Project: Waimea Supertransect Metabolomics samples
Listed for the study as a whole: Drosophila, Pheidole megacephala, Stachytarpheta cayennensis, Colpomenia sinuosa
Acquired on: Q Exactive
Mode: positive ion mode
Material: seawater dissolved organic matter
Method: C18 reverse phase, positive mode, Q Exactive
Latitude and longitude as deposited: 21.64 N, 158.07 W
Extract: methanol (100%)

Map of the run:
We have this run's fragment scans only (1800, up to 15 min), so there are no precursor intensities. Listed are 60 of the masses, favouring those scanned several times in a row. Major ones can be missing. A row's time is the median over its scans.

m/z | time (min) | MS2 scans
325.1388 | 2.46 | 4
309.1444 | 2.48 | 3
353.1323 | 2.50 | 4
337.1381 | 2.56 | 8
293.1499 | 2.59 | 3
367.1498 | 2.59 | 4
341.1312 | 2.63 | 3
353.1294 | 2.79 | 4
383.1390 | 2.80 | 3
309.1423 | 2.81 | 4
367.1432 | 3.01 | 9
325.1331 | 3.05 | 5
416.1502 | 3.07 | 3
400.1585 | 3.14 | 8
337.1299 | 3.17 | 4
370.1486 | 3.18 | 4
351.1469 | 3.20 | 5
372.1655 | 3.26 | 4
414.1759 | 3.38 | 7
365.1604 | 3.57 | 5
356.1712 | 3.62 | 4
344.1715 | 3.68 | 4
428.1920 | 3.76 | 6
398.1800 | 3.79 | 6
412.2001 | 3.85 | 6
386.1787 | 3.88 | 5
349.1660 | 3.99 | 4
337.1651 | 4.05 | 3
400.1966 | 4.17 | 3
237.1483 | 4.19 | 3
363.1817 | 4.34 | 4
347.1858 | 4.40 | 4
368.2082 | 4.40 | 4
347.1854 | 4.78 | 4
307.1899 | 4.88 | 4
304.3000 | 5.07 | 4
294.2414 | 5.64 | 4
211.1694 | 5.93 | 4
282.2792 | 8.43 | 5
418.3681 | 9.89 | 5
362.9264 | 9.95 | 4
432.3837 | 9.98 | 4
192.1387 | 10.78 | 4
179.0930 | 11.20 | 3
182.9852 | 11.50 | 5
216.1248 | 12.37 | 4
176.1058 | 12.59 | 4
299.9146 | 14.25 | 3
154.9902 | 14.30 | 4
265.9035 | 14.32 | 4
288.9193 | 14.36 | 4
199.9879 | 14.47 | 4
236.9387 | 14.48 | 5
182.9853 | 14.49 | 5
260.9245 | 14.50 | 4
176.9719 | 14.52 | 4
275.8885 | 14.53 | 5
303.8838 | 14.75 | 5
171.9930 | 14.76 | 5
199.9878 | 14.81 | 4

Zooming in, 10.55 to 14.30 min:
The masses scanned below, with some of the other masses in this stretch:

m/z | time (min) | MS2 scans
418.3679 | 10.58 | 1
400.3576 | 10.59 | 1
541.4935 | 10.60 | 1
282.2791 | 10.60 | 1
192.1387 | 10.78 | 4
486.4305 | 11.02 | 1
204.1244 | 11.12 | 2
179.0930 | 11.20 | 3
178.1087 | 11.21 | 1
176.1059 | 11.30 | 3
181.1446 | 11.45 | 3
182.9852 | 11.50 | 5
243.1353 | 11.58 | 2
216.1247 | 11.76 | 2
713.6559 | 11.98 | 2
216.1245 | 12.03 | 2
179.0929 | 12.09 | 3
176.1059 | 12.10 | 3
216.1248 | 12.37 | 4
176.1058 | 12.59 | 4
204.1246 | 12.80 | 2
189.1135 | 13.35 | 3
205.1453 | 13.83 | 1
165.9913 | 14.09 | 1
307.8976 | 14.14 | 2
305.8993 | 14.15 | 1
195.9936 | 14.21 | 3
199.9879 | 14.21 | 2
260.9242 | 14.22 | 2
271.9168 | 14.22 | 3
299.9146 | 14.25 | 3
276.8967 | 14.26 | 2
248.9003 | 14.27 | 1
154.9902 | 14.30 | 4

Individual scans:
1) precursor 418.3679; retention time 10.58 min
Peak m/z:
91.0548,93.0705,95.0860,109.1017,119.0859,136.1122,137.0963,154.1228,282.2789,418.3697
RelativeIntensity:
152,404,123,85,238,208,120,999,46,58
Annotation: Ion formula probably C27H48NO2+. Confidence 0.60.
Peaks: m/z 418.3697 C27H48NO2+ precursor; m/z 282.2789 C18H36NO+ (loss of C9H12O); m/z 154.1228 C9H16NO+; m/z 137.0963 C9H13O+; m/z 136.1122 C9H14N+; m/z 119.0859 C9H11+; m/z 109.1017 C8H13+; m/z 95.0860 C7H11+; m/z 93.0705 C7H9+; m/z 91.0548 C7H7+

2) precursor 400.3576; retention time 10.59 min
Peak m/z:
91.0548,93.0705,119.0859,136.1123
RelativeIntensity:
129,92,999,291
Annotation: Composition C27H46NO+; not identified further. Confidence 1.00.
Peaks: m/z 136.1123 C9H14N+; m/z 119.0859 C9H11+; m/z 93.0705 C7H9+; m/z 91.0548 C7H7+

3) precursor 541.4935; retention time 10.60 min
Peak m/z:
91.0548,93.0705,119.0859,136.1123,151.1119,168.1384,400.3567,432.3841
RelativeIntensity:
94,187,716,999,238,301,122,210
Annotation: Fragments with one fitting formula: 136.1123 C9H14N+, 119.0859 C9H11+, 93.0705 C7H9+, 91.0548 C7H7+. Candidate ion formulas, none certain: C32H65N2O4+ 0.46.

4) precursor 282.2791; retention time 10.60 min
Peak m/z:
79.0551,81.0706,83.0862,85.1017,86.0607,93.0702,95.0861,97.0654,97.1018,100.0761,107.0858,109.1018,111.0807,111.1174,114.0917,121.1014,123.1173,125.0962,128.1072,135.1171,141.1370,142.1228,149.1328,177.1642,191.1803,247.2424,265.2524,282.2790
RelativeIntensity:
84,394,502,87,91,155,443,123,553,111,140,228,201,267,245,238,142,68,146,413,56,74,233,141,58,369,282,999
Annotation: Tentatively the lipid FA 18:1 amide (C18H35NO, [M+H]+). Confidence 0.52.
Peaks: m/z 282.2790 C18H36NO+ precursor; m/z 265.2524 C18H33O+ (loss of NH3); m/z 247.2424 C18H31+ (loss of H2O + NH3); m/z 149.1328 C11H17+; m/z 142.1228 C8H16NO+ (loss of C10H20); m/z 135.1171 C10H15+; m/z 128.1072 C7H14NO+ (loss of C11H22); m/z 125.0962 C8H13O+ (loss of C10H23N); m/z 123.1173 C9H15+ (loss of C9H21NO); m/z 121.1014 C9H13+; m/z 114.0917 C6H12NO+ (loss of C12H24); m/z 111.1174 C8H15+ (loss of C10H21NO); m/z 111.0807 C7H11O+ (loss of C11H25N); m/z 109.1018 C8H13+ (loss of C10H23NO); m/z 107.0858 C8H11+; m/z 100.0761 C5H10NO+ (loss of C13H26); m/z 97.1018 C7H13+ (loss of C11H23NO); m/z 97.0654 C6H9O+ (loss of C12H27N); m/z 95.0861 C7H11+ (loss of C11H25NO); m/z 93.0702 C7H9+; m/z 86.0607 C4H8NO+ (loss of C14H28); m/z 85.1017 C6H13+ (loss of C12H23NO); m/z 83.0862 C6H11+ (loss of C12H25NO); m/z 81.0706 C6H9+; m/z 79.0551 C6H7+

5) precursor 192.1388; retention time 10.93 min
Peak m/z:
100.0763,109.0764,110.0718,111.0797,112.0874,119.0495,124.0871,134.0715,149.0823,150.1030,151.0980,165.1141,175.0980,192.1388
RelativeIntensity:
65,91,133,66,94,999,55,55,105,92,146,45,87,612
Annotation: Composition C12H18NO+; not identified further. Confidence 1.00.
Peaks: m/z 192.1388 C12H18NO+ precursor; m/z 119.0495 C8H7O+ (loss of C4H11N); m/z 100.0763 C5H10NO+ (loss of C7H8)

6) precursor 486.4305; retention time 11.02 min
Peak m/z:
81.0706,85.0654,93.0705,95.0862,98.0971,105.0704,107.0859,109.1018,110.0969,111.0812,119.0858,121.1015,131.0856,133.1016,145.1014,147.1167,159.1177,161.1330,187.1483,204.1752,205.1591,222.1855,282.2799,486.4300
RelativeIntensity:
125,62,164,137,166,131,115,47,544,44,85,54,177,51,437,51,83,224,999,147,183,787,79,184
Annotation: Composition C32H56NO2+; not identified further. Confidence 0.98.
Peaks: m/z 486.4300 C32H56NO2+ precursor; m/z 282.2799 C18H36NO+; m/z 222.1855 C14H24NO+; m/z 205.1591 C14H21O+; m/z 204.1752 C14H22N+; m/z 187.1483 C14H19+; m/z 161.1330 C12H17+; m/z 159.1177 C12H15+; m/z 147.1167 C11H15+; m/z 145.1014 C11H13+; m/z 133.1016 C10H13+; m/z 131.0856 C10H11+; m/z 121.1015 C9H13+; m/z 119.0858 C9H11+; m/z 111.0812 C7H11O+; m/z 110.0969 C7H12N+; m/z 109.1018 C8H13+; m/z 107.0859 C8H11+; m/z 105.0704 C8H9+; m/z 98.0971 C6H12N+; m/z 95.0862 C7H11+; m/z 93.0705 C7H9+; m/z 85.0654 C5H9O+; m/z 81.0706 C6H9+

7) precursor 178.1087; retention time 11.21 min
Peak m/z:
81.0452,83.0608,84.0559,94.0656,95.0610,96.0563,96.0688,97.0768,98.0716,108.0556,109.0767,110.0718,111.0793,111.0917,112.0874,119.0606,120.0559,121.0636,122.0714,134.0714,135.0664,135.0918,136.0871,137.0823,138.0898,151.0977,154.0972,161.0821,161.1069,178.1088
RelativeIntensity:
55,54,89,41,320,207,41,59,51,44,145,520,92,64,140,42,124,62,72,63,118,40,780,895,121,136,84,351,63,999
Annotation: Composition C8H12N5+; not identified further. Confidence 1.00.
Peaks: m/z 178.1088 C8H12N5+ precursor; m/z 161.0821 C8H9N4+ (loss of NH3); m/z 151.0977 C7H11N4+ (loss of HCN); m/z 138.0898 C6H10N4+•; m/z 137.0823 C6H9N4+ (loss of C2H3N); m/z 136.0871 C7H10N3+ (loss of CH2N2); m/z 135.0664 C6H7N4+ (loss of C2H5N); m/z 134.0714 C7H8N3+ (loss of CH4N2); m/z 122.0714 C6H8N3+ (loss of C2H4N2); m/z 120.0559 C6H6N3+ (loss of C2H6N2); m/z 119.0606 C7H7N2+ (loss of CH5N3); m/z 112.0874 C5H10N3+ (loss of C3H2N2); m/z 111.0917 C6H11N2+ (loss of C2HN3); m/z 110.0718 C5H8N3+ (loss of C3H4N2); m/z 109.0767 C6H9N2+ (loss of C2H3N3); m/z 108.0556 C5H6N3+ (loss of C3H6N2); m/z 98.0716 C4H8N3+ (loss of C4H4N2); m/z 97.0768 C5H9N2+ (loss of C3H3N3); m/z 96.0563 C4H6N3+ (loss of C4H6N2); m/z 95.0610 C5H7N2+ (loss of C3H5N3); m/z 94.0656 C6H8N+ (loss of C2H4N4); m/z 84.0559 C3H6N3+ (loss of C5H6N2); m/z 83.0608 C4H7N2+ (loss of C4H5N3); m/z 81.0452 C4H5N2+ (loss of C4H7N3)

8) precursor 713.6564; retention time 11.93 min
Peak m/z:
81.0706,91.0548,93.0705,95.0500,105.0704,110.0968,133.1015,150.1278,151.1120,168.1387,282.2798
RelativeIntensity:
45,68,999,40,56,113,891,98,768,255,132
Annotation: Fragments with one fitting formula: 150.1278 C10H16N+, 133.1015 C10H13+, 110.0968 C7H12N+, 105.0704 C8H9+, 93.0705 C7H9+, 91.0548 C7H7+. Candidate ion formulas, none certain: C46H85N2O3+ 0.41.

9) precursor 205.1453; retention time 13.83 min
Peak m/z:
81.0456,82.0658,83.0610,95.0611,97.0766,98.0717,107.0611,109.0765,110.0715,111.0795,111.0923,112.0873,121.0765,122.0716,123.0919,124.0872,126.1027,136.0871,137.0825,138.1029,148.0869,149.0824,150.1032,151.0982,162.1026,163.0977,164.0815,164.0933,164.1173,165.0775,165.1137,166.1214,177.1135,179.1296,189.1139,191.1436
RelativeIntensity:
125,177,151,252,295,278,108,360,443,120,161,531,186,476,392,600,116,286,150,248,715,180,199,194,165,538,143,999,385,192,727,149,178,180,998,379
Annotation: Losses from the precursor: C2H4 to 177.1135, C3H6 to 163.0977, C4H8 to 149.0824, C5H8 to 137.0825. Fragments with one fitting formula: 162.1026 C9H12N3+, 148.0869 C8H10N3+, 136.0871 C7H10N3+, 126.1027 C6H12N3+, 123.0919 C7H11N2+, 121.0765 C7H9N2+, 111.0923 C6H11N2+, 109.0765 C6H9N2+, 97.0766 C5H9N2+, 95.0611 C5H7N2+, 83.0610 C4H7N2+, 82.0658 C5H8N+, 81.0456 C4H5N2+.

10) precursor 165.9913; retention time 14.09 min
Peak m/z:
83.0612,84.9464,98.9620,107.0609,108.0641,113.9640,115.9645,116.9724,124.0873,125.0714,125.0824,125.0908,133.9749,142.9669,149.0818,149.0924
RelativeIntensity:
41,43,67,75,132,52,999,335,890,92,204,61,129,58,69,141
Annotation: Likely inorganic or metal-containing ion. This scan alone may not settle the call. Confidence 0.76.

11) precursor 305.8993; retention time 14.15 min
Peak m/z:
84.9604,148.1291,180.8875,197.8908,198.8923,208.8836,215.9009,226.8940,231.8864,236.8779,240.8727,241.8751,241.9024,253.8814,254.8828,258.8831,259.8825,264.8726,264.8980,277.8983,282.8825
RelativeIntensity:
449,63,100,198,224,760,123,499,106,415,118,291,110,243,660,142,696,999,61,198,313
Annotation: Likely inorganic or metal-containing ion. Confidence 0.80.

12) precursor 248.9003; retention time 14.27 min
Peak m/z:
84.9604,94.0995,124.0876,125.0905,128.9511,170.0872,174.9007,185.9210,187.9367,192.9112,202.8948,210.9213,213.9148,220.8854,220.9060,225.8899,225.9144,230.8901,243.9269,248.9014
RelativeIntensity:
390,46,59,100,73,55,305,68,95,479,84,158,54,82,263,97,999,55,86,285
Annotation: Losses from the precursor: CO to 220.9060, C2H2O3 to 174.9007.

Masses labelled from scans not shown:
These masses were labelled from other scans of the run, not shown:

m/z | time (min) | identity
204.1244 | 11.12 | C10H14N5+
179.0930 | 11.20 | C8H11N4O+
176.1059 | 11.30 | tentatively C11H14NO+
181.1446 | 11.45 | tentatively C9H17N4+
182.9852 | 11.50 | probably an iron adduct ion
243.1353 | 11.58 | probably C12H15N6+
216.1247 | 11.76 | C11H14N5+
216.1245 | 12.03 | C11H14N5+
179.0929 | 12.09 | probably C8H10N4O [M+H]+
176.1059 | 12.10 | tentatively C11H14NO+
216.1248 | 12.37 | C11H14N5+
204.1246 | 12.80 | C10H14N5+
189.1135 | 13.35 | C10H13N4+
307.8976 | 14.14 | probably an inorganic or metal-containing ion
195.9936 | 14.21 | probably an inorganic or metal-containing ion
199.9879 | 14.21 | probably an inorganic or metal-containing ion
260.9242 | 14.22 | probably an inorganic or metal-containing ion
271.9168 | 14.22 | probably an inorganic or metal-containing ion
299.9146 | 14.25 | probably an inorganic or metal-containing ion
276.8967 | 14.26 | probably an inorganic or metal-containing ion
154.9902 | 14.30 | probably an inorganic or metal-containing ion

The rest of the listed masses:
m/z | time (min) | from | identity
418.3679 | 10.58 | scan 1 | tentatively C27H48NO2+
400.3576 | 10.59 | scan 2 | C27H46NO+
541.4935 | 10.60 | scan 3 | unassigned
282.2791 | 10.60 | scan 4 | tentatively FA 18:1 amide, C18H35NO [M+H]+, usually a lab contaminant
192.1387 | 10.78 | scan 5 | C12H18NO+
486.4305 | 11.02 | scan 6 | C32H56NO2+
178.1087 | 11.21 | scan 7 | C8H12N5+
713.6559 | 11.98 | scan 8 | unassigned
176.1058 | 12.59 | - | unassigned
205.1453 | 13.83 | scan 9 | unassigned
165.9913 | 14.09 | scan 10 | probably an inorganic or metal-containing ion
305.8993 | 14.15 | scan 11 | probably an inorganic or metal-containing ion
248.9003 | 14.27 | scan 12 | unassigned